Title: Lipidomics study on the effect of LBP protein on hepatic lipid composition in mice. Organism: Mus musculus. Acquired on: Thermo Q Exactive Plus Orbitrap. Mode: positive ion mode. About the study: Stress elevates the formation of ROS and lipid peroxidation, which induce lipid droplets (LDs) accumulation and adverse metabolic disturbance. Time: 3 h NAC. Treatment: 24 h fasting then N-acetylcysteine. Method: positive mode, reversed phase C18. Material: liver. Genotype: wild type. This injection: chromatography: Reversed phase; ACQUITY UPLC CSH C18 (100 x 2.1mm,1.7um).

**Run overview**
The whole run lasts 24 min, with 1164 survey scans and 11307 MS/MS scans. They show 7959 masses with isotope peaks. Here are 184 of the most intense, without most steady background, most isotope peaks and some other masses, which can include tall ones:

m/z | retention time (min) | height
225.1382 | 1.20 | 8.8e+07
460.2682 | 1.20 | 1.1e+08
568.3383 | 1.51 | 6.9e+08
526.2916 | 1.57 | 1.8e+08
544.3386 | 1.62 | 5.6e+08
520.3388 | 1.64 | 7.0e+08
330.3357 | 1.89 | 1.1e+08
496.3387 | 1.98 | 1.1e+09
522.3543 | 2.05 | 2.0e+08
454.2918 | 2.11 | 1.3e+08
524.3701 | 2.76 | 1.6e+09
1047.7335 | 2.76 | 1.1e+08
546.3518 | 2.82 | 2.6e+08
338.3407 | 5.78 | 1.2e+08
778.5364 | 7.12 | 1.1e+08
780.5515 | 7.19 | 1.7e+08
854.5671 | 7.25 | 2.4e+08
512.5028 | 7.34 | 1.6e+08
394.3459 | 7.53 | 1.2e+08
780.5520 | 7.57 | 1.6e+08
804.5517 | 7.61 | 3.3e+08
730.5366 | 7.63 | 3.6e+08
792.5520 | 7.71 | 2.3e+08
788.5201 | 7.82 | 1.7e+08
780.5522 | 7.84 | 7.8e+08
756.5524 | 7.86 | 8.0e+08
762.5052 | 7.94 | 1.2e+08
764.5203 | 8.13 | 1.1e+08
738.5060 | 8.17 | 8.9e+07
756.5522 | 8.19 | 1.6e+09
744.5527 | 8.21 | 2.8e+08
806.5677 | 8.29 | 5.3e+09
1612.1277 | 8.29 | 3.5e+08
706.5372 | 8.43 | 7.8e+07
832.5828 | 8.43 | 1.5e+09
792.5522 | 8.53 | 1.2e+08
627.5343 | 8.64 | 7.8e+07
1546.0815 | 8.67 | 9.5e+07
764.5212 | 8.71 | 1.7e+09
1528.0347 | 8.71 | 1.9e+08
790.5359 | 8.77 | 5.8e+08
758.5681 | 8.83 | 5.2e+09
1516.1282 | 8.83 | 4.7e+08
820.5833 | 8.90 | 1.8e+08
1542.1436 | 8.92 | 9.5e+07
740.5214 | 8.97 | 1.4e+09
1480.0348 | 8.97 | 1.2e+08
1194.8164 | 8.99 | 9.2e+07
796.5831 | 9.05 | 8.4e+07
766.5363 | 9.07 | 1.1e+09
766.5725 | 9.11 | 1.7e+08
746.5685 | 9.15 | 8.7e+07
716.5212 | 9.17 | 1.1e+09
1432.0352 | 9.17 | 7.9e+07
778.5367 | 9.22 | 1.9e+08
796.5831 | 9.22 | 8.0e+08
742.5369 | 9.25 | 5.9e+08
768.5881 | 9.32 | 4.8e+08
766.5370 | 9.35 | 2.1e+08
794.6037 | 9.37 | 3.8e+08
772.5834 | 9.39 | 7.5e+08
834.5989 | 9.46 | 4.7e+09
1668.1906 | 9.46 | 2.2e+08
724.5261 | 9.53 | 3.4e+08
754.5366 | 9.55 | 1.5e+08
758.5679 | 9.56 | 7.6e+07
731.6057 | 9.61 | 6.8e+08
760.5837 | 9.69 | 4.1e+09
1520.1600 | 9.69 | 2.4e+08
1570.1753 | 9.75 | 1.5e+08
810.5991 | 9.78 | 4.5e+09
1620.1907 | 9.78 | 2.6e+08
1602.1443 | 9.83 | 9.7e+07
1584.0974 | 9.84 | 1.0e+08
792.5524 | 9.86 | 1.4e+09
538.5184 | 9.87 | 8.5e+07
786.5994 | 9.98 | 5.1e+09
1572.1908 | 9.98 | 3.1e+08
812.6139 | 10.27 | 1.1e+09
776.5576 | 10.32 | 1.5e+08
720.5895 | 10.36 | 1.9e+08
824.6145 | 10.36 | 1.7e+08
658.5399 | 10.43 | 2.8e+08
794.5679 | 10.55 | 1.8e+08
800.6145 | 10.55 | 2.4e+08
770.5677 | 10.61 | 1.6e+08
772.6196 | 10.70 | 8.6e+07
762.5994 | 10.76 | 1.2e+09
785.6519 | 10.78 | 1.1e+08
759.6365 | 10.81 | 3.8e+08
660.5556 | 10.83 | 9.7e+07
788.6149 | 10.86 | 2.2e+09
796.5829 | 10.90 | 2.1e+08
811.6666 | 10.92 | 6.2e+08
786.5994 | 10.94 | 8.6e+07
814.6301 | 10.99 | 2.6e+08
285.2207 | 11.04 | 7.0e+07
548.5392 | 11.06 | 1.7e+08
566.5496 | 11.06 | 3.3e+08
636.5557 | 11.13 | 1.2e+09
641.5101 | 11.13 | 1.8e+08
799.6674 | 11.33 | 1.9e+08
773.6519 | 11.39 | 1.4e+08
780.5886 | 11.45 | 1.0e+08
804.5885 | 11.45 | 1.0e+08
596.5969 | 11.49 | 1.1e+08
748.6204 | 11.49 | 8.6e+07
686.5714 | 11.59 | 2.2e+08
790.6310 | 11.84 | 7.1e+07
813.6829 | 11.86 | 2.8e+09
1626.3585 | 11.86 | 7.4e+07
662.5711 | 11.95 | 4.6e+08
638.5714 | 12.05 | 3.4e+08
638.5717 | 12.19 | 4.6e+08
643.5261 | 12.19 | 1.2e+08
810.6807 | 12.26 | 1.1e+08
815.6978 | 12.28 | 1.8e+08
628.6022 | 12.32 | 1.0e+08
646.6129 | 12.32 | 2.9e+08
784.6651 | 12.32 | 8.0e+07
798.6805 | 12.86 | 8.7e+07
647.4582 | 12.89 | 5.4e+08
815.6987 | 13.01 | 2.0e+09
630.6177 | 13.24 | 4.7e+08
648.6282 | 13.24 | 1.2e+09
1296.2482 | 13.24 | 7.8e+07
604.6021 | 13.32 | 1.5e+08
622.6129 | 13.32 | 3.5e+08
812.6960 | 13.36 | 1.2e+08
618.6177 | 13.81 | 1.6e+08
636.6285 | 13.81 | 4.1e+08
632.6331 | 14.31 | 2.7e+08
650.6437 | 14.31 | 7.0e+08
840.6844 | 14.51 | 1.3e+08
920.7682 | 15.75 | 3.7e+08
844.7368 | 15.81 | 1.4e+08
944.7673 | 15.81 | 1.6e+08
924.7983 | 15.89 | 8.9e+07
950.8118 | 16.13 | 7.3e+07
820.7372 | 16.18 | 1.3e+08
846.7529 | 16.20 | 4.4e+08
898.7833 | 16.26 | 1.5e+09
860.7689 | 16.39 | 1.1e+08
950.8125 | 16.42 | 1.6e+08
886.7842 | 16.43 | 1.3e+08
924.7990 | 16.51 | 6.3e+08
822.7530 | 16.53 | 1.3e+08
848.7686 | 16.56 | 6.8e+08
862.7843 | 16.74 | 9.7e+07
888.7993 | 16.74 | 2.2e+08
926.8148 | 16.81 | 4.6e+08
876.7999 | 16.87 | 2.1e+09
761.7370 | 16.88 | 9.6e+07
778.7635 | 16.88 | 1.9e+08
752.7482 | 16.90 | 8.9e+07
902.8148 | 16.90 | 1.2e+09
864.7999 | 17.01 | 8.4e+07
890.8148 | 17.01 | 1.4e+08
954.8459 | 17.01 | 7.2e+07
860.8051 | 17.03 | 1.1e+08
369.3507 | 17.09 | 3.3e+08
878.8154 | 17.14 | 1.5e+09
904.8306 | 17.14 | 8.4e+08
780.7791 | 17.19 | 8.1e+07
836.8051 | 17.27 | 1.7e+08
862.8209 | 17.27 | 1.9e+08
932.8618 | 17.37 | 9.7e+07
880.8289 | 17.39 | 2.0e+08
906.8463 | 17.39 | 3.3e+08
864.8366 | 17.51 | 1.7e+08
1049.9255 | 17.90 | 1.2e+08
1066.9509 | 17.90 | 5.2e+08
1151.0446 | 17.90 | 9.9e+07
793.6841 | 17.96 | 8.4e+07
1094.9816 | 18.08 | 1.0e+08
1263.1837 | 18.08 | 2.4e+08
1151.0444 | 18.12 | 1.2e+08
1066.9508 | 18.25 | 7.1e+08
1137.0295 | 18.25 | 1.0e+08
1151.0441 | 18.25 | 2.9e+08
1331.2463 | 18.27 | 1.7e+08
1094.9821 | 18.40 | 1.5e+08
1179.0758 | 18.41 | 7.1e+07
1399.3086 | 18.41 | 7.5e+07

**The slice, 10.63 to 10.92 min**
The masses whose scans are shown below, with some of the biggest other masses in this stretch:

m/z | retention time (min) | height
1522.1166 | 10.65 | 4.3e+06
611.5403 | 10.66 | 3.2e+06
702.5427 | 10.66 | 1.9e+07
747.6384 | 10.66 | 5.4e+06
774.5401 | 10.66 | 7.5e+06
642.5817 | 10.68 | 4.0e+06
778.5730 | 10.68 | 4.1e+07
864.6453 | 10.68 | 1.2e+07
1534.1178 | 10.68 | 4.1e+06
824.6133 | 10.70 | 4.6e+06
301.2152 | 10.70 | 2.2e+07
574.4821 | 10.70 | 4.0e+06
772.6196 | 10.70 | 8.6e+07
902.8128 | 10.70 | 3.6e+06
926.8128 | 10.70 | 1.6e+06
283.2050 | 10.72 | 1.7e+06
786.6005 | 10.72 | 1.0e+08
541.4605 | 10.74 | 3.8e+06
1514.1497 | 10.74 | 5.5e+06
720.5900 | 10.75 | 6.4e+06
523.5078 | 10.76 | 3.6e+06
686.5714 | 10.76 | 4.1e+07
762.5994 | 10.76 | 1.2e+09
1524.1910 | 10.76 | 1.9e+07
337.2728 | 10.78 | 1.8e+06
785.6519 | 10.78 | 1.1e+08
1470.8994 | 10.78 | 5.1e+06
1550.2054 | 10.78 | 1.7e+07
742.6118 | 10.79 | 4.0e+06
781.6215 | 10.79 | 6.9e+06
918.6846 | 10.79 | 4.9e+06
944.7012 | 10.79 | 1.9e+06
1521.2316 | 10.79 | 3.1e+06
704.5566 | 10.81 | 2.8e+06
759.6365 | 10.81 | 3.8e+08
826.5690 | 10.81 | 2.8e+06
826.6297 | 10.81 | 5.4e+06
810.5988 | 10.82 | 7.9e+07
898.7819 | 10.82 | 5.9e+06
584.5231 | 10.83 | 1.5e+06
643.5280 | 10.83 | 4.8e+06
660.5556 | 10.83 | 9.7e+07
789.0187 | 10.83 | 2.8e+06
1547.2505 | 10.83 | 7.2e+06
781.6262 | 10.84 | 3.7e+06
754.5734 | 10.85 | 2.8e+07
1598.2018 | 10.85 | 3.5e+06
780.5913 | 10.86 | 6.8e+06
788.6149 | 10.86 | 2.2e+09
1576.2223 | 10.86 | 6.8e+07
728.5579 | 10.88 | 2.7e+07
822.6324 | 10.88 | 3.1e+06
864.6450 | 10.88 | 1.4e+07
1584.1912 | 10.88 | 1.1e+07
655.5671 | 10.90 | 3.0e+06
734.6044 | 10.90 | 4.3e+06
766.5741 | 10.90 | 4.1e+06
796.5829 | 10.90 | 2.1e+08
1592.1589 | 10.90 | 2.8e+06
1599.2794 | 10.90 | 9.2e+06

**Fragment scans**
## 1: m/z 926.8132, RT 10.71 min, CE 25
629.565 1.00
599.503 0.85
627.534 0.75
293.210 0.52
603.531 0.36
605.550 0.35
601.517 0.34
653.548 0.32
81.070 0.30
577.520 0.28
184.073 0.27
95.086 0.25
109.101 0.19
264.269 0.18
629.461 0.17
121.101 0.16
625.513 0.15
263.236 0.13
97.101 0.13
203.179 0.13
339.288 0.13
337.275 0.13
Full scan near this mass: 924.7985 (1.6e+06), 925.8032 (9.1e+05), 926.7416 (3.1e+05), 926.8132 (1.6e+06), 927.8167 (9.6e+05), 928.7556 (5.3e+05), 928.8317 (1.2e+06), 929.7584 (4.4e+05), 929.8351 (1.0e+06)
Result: Lipid: TG 56:5 (C59H104O6, [M+NH4]+). Sum composition; the individual chains are not resolved.
Peak assignments:
  627.534: C41H71O4+
  605.550: C39H73O4+
  599.503: C39H67O4+
  577.520: C37H69O4+
  337.275: C21H37O3+
  264.269: C18H34N+
  203.179: C15H23+
  121.101: C9H13+
  109.101: C8H13+
  97.101: C7H13+
  95.086: C7H11+
  81.070: C6H9+

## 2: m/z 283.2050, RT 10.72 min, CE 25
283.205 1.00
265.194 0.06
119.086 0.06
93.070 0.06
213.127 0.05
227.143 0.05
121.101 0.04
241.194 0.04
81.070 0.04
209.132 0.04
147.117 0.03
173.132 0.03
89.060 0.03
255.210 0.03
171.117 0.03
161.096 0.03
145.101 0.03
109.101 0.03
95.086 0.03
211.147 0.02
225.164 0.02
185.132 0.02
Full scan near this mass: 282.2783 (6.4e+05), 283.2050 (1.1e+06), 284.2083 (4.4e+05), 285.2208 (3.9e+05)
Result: Ion formula C20H27O+; adduct and structure open.
Peak assignments:
  283.205: C20H27O+ (precursor)
  227.143: C16H19O+ (C4H8 lost)
  225.164: C17H21+ (C3H6O lost)
  213.127: C15H17O+ (C5H10 lost)
  209.132: C16H17+ (C4H10O lost)
  185.132: C14H17+ (C6H10O lost)
  173.132: C13H17+
  171.117: C13H15+
  161.096: C11H13O+
  147.117: C11H15+
  145.101: C11H13+
  121.101: C9H13+
  119.086: C9H11+
  109.101: C8H13+
  95.086: C7H11+
  93.070: C7H9+
  81.070: C6H9+
Candidates, with the chance of each:
  CC1=CC(=O)CC(C)=CCC(=O)C(C)=CC2C(CC1)C2(C)C as [M+H-H2O]+: 0.07
  3,4-didehydroretinal, CC(C=CC=C(C)C=CC1=C(C)C=CCC1(C)C)=CC=O as [M+H]+: 0.05
  4-hydroxyretinal, CC(C=CC=C(C)C=CC1=C(C)C(O)CCC1(C)C)=CC=O as [M+H-H2O]+: 0.05
  CC1=CC(=O)C(O)C(C)=CC(CO)C(C)CC2C=C(C)C2CC1 as [M+H-2H2O]+: 0.05
  none of these: 0.78

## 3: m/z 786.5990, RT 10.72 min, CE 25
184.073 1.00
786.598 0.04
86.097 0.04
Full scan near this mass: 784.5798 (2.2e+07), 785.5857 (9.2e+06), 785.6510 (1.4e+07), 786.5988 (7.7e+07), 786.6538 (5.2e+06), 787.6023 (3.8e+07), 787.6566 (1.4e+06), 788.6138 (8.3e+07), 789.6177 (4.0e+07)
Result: Ion formula C44H85NO8P+; adduct and structure open.
Peak assignments:
  786.598: C44H85NO8P+ (precursor)
  184.073: C5H15NO4P+
  86.097: C5H12N+

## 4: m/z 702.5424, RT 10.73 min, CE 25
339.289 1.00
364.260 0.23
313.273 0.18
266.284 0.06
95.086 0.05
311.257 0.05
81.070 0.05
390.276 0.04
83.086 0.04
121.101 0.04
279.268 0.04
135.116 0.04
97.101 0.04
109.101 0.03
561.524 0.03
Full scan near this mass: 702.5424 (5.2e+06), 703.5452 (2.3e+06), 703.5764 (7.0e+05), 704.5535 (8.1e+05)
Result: Likely formula C39H76NO7P ([M+H]+, ion C39H77NO7P+). Likely class: Glycerophospholipids.
Peak assignments:
  390.276: C20H41NO4P+
  364.260: C18H39NO4P+
  339.289: C21H39O3+
  313.273: C19H37O3+
  311.257: C19H35O3+
  266.284: C18H36N+
  121.101: C9H13+
  95.086: C7H11+
  83.086: C6H11+
  81.070: C6H9+

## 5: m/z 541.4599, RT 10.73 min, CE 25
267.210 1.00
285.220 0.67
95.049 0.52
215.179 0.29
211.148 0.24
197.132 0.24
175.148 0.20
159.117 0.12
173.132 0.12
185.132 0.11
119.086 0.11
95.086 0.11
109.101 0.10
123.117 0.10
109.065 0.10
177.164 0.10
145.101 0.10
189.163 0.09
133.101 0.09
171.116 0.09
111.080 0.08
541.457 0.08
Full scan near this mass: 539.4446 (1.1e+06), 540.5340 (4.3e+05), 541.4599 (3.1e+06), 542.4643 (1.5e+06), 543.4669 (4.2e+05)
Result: Ion formula C36H61O3+; adduct and structure open.
Peak assignments:
  541.457: C36H61O3+ (precursor)
  285.220: C20H29O+
  267.210: C20H27+
  215.179: C16H23+
  211.148: C16H19+
  197.132: C15H17+
  189.163: C14H21+
  185.132: C14H17+
  177.164: C13H21+
  175.148: C13H19+
  173.132: C13H17+
  159.117: C12H15+
  145.101: C11H13+
  133.101: C10H13+
  123.117: C9H15+
  119.086: C9H11+
  111.080: C7H11O+
  109.101: C8H13+
  109.065: C7H9O+
  95.086: C7H11+
  95.049: C6H7O+
Candidates for C36H60O3 [M+H]+, with the chance of each:
  CCCCCCCCCCCCCCCC(=O)OCC=C(C)C=CC=C(C)C=CC12OC1(C)CCCC2(C)C: 0.10
  none of these: 0.90

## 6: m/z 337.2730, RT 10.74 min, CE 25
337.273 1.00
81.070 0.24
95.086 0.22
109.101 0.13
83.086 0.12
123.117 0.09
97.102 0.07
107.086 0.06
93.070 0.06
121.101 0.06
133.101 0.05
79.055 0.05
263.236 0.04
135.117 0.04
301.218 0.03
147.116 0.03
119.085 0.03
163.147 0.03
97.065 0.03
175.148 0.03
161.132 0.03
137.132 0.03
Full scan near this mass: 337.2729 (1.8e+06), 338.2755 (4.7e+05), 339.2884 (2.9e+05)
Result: Ion formula C21H37O3+; adduct and structure open. May be an in-source fragment.
Peak assignments:
  337.273: C21H37O3+ (precursor)
  263.236: C18H31O+ (C3H6O2 lost)
  175.148: C13H19+
  161.132: C12H17+
  147.116: C11H15+
  137.132: C10H17+
  135.117: C10H15+
  133.101: C10H13+
  123.117: C9H15+
  121.101: C9H13+
  119.085: C9H11+
  109.101: C8H13+
  107.086: C8H11+
  97.102: C7H13+
  97.065: C6H9O+
  95.086: C7H11+
  93.070: C7H9+
  83.086: C6H11+
  81.070: C6H9+
  79.055: C6H7+

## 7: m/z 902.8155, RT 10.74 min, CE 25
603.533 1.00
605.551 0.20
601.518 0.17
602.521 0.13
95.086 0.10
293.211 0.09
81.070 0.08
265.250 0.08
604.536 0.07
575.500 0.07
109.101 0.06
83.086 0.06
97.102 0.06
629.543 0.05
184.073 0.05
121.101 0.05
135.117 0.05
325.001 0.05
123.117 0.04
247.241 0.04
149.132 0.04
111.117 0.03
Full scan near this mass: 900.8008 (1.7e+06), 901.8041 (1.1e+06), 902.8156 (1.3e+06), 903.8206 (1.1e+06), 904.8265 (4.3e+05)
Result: [M+NH4]+ of TG 54:3, C57H104O6 (rule-based lipid annotation).
Peak assignments:
  605.551: C39H73O4+
  601.518: C39H69O4+
  293.211: C18H29O3+
  135.117: C10H15+
  121.101: C9H13+
  109.101: C8H13+
  97.102: C7H13+
  95.086: C7H11+
  83.086: C6H11+
  81.070: C6H9+

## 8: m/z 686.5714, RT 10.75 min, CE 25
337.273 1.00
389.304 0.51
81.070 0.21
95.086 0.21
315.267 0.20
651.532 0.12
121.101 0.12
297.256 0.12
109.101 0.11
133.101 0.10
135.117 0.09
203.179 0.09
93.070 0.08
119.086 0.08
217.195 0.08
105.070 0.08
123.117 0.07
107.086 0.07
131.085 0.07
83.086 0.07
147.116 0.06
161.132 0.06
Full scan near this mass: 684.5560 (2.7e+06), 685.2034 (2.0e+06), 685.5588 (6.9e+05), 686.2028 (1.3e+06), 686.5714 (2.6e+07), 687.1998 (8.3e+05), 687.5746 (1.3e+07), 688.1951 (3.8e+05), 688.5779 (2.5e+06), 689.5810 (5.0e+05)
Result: [M+NH4]+ of DG 18:2_22:4, C43H72O5 (rule-based lipid annotation).
Peak assignments:
  389.304: C25H41O3+
  337.273: C21H37O3+
  315.267: C22H35O+
  217.195: C16H25+
  203.179: C15H23+
  161.132: C12H17+
  147.116: C11H15+
  135.117: C10H15+
  133.101: C10H13+
  131.085: C10H11+
  123.117: C9H15+
  121.101: C9H13+
  119.086: C9H11+
  109.101: C8H13+
  107.086: C8H11+
  105.070: C8H9+
  95.086: C7H11+
  93.070: C7H9+
  83.086: C6H11+
  81.070: C6H9+

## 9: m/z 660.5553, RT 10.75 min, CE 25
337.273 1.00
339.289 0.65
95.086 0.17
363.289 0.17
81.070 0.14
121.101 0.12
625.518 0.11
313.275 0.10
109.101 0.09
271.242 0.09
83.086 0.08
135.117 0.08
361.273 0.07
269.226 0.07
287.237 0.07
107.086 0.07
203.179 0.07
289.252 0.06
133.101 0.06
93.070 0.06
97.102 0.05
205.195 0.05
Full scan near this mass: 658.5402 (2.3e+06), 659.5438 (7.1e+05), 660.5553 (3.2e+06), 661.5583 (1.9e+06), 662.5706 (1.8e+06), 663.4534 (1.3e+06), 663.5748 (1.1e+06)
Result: diacylglycerol; DG 38:5; C41H70O5; [M+NH4]+.
Peak assignments:
  625.518: C41H69O4+ (H2O + NH3 lost)
  363.289: C23H39O3+
  361.273: C23H37O3+
  339.289: C21H39O3+
  337.273: C21H37O3+
  313.275: C19H37O3+
  289.252: C20H33O+
  287.237: C20H31O+
  271.242: C20H31+
  269.226: C20H29+
  205.195: C15H25+
  203.179: C15H23+
  135.117: C10H15+
  133.101: C10H13+
  121.101: C9H13+
  109.101: C8H13+
  107.086: C8H11+
  97.102: C7H13+
  95.086: C7H11+
  93.070: C7H9+
  83.086: C6H11+
  81.070: C6H9+

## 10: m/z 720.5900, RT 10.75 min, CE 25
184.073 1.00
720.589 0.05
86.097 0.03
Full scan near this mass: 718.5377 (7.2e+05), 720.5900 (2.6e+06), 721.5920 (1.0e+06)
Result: Ion formula C40H83NO7P+; adduct and structure open. Likely class: Glycerophospholipids.
Peak assignments:
  720.589: C40H83NO7P+ (precursor)
  184.073: C5H15NO4P+

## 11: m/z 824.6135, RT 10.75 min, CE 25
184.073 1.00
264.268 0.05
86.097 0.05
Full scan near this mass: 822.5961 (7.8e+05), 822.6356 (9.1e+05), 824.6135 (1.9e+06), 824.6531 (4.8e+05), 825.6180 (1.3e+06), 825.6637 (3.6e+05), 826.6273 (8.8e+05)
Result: Ion formula C47H87NO8P+; adduct and structure open. Likely class: Glycerophospholipids.
Peak assignments:
  264.268: C18H34N+
  184.073: C5H15NO4P+
  86.097: C5H12N+

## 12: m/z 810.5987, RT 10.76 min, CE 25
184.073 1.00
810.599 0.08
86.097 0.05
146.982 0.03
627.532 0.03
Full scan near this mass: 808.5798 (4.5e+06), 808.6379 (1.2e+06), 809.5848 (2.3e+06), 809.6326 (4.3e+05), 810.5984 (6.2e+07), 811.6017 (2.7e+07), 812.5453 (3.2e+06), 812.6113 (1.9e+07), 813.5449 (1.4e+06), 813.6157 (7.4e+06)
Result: Likely formula C46H84NO8P ([M+H]+, ion C46H85NO8P+).
Peak assignments:
  810.599: C46H85NO8P+ (precursor)
  184.073: C5H15NO4P+
  86.097: C5H12N+

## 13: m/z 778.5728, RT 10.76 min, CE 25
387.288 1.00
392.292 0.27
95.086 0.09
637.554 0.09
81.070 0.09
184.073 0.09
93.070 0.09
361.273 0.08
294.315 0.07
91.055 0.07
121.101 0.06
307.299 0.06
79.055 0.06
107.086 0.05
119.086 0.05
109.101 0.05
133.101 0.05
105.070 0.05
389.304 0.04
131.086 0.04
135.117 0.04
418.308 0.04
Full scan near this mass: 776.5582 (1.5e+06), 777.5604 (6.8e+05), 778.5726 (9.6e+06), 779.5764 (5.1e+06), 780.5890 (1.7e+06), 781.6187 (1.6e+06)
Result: Ion formula C45H81NO7P+; adduct and structure open.
Peak assignments:
  392.292: C20H43NO4P+
  389.304: C25H41O3+
  387.288: C25H39O3+
  361.273: C23H37O3+
  307.299: C21H39O+
  294.315: C20H40N+
  184.073: C5H15NO4P+
  133.101: C10H13+
  121.101: C9H13+
  119.086: C9H11+
  109.101: C8H13+
  107.086: C8H11+
  105.070: C8H9+
  95.086: C7H11+
  93.070: C7H9+
  91.055: C7H7+
  81.070: C6H9+
  79.055: C6H7+

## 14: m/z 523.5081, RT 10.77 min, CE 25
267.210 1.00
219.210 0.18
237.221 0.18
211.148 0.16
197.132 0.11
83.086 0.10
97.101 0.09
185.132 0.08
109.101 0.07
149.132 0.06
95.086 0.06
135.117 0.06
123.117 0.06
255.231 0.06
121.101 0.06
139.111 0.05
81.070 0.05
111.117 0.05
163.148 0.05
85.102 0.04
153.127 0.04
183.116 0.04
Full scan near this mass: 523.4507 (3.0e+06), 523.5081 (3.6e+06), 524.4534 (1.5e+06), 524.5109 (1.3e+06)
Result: Tentative composition C34H67O3+.

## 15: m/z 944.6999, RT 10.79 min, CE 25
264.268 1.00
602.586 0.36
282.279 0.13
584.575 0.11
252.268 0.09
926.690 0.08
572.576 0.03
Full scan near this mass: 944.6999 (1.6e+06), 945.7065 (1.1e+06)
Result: Tentatively the lipid Hex2Cer 40:2;O2 (C52H97NO13, [M+H]+).
Peak assignments:
  926.690: C52H96NO12+ (H2O lost)
  602.586: C40H76NO2+
  282.279: C18H36NO+
  264.268: C18H34N+
  252.268: C17H34N+

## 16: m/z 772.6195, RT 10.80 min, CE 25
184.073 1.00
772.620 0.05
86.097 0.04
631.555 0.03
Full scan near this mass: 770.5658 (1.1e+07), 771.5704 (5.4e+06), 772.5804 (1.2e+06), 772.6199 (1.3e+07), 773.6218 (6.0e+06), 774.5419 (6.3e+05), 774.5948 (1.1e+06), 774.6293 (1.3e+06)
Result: [M+H]+ of PC O-36:2, C44H86NO7P.
Peak assignments:
  772.620: C44H87NO7P+ (precursor)
  184.073: C5H15NO4P+

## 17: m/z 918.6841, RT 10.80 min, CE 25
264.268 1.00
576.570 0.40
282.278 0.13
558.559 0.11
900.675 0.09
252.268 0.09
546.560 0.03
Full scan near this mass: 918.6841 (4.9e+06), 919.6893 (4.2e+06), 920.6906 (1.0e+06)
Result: C50H95NO13, [M+H]+: Hex2Cer 18:1;O2/20:0 or an isomer (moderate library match). Double-bond positions are not determined.
Peak assignments:
  900.675: C50H94NO12+ (H2O lost)

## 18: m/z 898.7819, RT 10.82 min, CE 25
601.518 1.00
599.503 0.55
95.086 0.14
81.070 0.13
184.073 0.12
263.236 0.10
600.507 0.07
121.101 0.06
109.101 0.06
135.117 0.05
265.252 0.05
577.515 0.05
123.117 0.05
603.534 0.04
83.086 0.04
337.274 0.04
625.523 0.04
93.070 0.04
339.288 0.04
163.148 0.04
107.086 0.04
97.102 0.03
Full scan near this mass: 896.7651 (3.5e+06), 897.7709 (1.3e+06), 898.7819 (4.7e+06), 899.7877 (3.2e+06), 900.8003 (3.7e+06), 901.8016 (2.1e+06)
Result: [M+NH4]+ of TG 54:5, C57H100O6 (rule-based lipid annotation).
Peak assignments:
  603.534: C39H71O4+
  601.518: C39H69O4+
  599.503: C39H67O4+
  337.274: C21H37O3+
  263.236: C18H31O+
  135.117: C10H15+
  123.117: C9H15+
  121.101: C9H13+
  109.101: C8H13+
  95.086: C7H11+
  83.086: C6H11+
  81.070: C6H9+

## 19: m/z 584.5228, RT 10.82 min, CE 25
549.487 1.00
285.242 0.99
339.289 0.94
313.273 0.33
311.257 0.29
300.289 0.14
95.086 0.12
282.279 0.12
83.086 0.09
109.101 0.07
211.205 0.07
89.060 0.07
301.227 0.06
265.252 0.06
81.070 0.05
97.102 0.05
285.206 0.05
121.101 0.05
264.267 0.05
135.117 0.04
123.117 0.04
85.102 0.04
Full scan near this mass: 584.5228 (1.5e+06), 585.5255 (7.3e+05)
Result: DG 14:0_18:1, C35H66O5, [M+NH4]+; diacylglycerol by its class-specific fragments.
Peak assignments:
  549.487: C35H65O4+ (H2O + NH3 lost)
  339.289: C21H39O3+
  313.273: C19H37O3+
  311.257: C19H35O3+
  285.242: C17H33O3+
  285.206: C16H29O4+
  282.279: C18H36NO+
  265.252: C18H33O+
  211.205: C14H27O+
  135.117: C10H15+
  123.117: C9H15+
  121.101: C9H13+
  109.101: C8H13+
  97.102: C7H13+
  95.086: C7H11+
  83.086: C6H11+
  81.070: C6H9+

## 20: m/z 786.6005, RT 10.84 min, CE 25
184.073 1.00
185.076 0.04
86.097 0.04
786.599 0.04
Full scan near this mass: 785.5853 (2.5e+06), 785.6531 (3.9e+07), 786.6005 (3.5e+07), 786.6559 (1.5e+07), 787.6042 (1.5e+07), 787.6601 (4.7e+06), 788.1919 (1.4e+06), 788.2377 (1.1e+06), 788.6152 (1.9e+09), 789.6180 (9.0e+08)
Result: Ion formula C44H85NO8P+; adduct and structure open.
Peak assignments:
  786.599: C44H85NO8P+ (precursor)
  184.073: C5H15NO4P+

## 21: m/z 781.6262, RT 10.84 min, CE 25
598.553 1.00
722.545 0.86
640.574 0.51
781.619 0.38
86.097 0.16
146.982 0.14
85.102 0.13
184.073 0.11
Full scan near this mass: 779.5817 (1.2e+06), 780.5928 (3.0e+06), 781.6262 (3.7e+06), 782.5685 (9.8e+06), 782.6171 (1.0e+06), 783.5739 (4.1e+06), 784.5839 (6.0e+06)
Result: Small ions: 86.097 C5H12N+, 85.102 C6H13+.

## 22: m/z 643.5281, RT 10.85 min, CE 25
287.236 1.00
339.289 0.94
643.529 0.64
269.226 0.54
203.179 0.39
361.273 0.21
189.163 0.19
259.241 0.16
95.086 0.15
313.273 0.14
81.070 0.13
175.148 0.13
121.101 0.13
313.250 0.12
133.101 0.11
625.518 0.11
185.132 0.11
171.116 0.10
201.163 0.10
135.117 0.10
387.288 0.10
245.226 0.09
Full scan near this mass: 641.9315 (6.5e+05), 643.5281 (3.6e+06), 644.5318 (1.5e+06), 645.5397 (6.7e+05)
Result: Comes out with scan 9, and together they fit one molecule, C41H70O5, as [M+NH4]+ there and [M+H]+ here. That would make the ion C41H71O5+.
Peak assignments:
  643.529: C41H71O5+ (precursor)
  625.518: C41H69O4+ (H2O lost)
  387.288: C25H39O3+
  361.273: C23H37O3+
  339.289: C21H39O3+
  313.273: C19H37O3+
  287.236: C20H31O+
  269.226: C20H29+
  259.241: C19H31+
  245.226: C18H29+
  203.179: C15H23+
  201.163: C15H21+
  189.163: C14H21+
  185.132: C14H17+
  175.148: C13H19+
  171.116: C13H15+
  135.117: C10H15+
  133.101: C10H13+
  121.101: C9H13+
  95.086: C7H11+
  81.070: C6H9+

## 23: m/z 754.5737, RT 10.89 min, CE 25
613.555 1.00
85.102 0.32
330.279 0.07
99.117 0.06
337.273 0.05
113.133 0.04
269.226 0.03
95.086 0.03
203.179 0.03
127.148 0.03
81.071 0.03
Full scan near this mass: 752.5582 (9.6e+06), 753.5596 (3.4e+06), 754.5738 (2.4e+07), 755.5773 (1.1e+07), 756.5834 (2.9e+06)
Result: Ion formula C43H81NO7P+; adduct and structure open.
Peak assignments:
  613.555: C41H73O3+
  330.279: C22H36NO+
  99.117: C7H15+
  85.102: C6H13+

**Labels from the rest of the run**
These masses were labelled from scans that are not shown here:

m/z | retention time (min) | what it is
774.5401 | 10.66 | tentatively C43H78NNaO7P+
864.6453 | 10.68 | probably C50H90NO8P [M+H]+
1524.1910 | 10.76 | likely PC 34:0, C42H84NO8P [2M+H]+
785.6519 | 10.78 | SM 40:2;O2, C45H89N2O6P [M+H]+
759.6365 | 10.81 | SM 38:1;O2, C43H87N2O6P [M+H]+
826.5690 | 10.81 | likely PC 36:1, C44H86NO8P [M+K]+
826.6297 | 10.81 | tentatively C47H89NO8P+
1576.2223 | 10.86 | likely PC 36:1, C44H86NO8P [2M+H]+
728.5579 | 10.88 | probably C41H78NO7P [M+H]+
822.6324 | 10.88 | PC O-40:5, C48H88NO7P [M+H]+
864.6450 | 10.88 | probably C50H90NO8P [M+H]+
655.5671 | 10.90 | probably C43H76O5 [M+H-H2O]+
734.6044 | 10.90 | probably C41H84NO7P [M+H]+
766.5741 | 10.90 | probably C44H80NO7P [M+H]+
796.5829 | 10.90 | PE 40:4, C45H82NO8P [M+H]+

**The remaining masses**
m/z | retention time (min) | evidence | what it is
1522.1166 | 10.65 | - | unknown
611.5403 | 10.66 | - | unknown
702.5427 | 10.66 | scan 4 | probably C39H76NO7P [M+H]+
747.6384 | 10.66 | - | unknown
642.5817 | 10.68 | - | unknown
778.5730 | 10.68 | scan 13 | C45H81NO7P+
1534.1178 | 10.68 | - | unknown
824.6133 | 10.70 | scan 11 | C47H87NO8P+
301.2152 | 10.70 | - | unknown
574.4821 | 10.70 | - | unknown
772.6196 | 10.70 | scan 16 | PC O-36:2, C44H86NO7P [M+H]+
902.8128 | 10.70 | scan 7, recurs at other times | TG 54:3, C57H104O6 [M+NH4]+ (perhaps background, or a peak's tail)
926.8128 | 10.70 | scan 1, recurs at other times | TG 56:5, C59H104O6 [M+NH4]+ (perhaps background, or a peak's tail)
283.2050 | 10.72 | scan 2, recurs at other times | C20H27O+ (perhaps background, or a peak's tail)
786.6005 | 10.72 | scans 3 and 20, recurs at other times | C44H85NO8P+ (perhaps background, or a peak's tail)
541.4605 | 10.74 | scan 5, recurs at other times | C36H61O3+ (perhaps background, or a peak's tail)
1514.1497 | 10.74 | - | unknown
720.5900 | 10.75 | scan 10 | C40H83NO7P+
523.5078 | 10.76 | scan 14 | tentatively C34H67O3+
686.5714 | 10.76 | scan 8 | DG 18:2_22:4, C43H72O5 [M+NH4]+
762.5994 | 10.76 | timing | probably [M+H]+ of the molecule that gives 1524.1910 (likely PC 34:0)
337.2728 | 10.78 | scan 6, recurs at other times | C21H37O3+ (perhaps background, or a peak's tail)
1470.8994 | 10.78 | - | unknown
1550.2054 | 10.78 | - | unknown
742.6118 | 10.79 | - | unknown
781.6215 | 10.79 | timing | probably [M+Na]+ of the molecule that gives 759.6365 (SM 38:1;O2)
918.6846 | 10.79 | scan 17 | tentatively Hex2Cer 18:1;O2/20:0 or an isomer, C50H95NO13 [M+H]+
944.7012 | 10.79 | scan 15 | tentatively Hex2Cer 40:2;O2, C52H97NO13 [M+H]+
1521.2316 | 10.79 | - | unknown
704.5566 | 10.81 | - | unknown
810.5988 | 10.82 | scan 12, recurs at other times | probably C46H84NO8P [M+H]+ (perhaps background, or a peak's tail)
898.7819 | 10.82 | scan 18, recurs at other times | TG 54:5, C57H100O6 [M+NH4]+ (perhaps background, or a peak's tail)
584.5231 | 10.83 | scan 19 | DG 14:0_18:1, C35H66O5 [M+NH4]+
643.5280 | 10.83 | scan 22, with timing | probably [M+H]+ of the molecule that gives 660.5556 (DG 38:5)
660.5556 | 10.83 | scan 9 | DG 38:5, C41H70O5 [M+NH4]+
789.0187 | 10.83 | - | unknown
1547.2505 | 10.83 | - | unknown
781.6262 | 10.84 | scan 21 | unknown
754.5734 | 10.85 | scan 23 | C43H81NO7P+
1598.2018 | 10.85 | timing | probably [2M+Na]+ of the molecule that gives 826.5690 (likely PC 36:1)
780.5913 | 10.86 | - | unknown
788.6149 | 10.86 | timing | probably [M+H]+ of the molecule that gives 1576.2223 (likely PC 36:1)
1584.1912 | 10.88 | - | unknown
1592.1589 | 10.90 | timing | probably [2M+H]+ of the molecule that gives 796.5829 (PE 40:4)
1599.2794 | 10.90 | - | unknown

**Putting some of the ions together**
- At 10.76 min, 2 masses probably come from one molecule, likely PC 34:0 (C42H84NO8P): 1524.1910 [2M+H]+ and 762.5994 [M+H]+.
- At 10.81 min, 2 masses probably come from one molecule, SM 38:1;O2 (C43H87N2O6P): 759.6365 [M+H]+ and 781.6215 [M+Na]+.
- At 10.81 min, 2 masses probably come from one molecule, likely PC 36:1 (C44H86NO8P): 826.5690 [M+K]+ and 1598.2018 [2M+Na]+.
- At 10.83 min, 2 masses probably come from one molecule, DG 38:5 (C41H70O5): 660.5556 [M+NH4]+ and 643.5280 [M+H]+.
- At 10.86 min, 2 masses probably come from one molecule, likely PC 36:1 (C44H86NO8P): 1576.2223 [2M+H]+ and 788.6149 [M+H]+.
- At 10.90 min, 2 masses probably come from one molecule, PE 40:4 (C45H82NO8P): 796.5829 [M+H]+ and 1592.1589 [2M+H]+.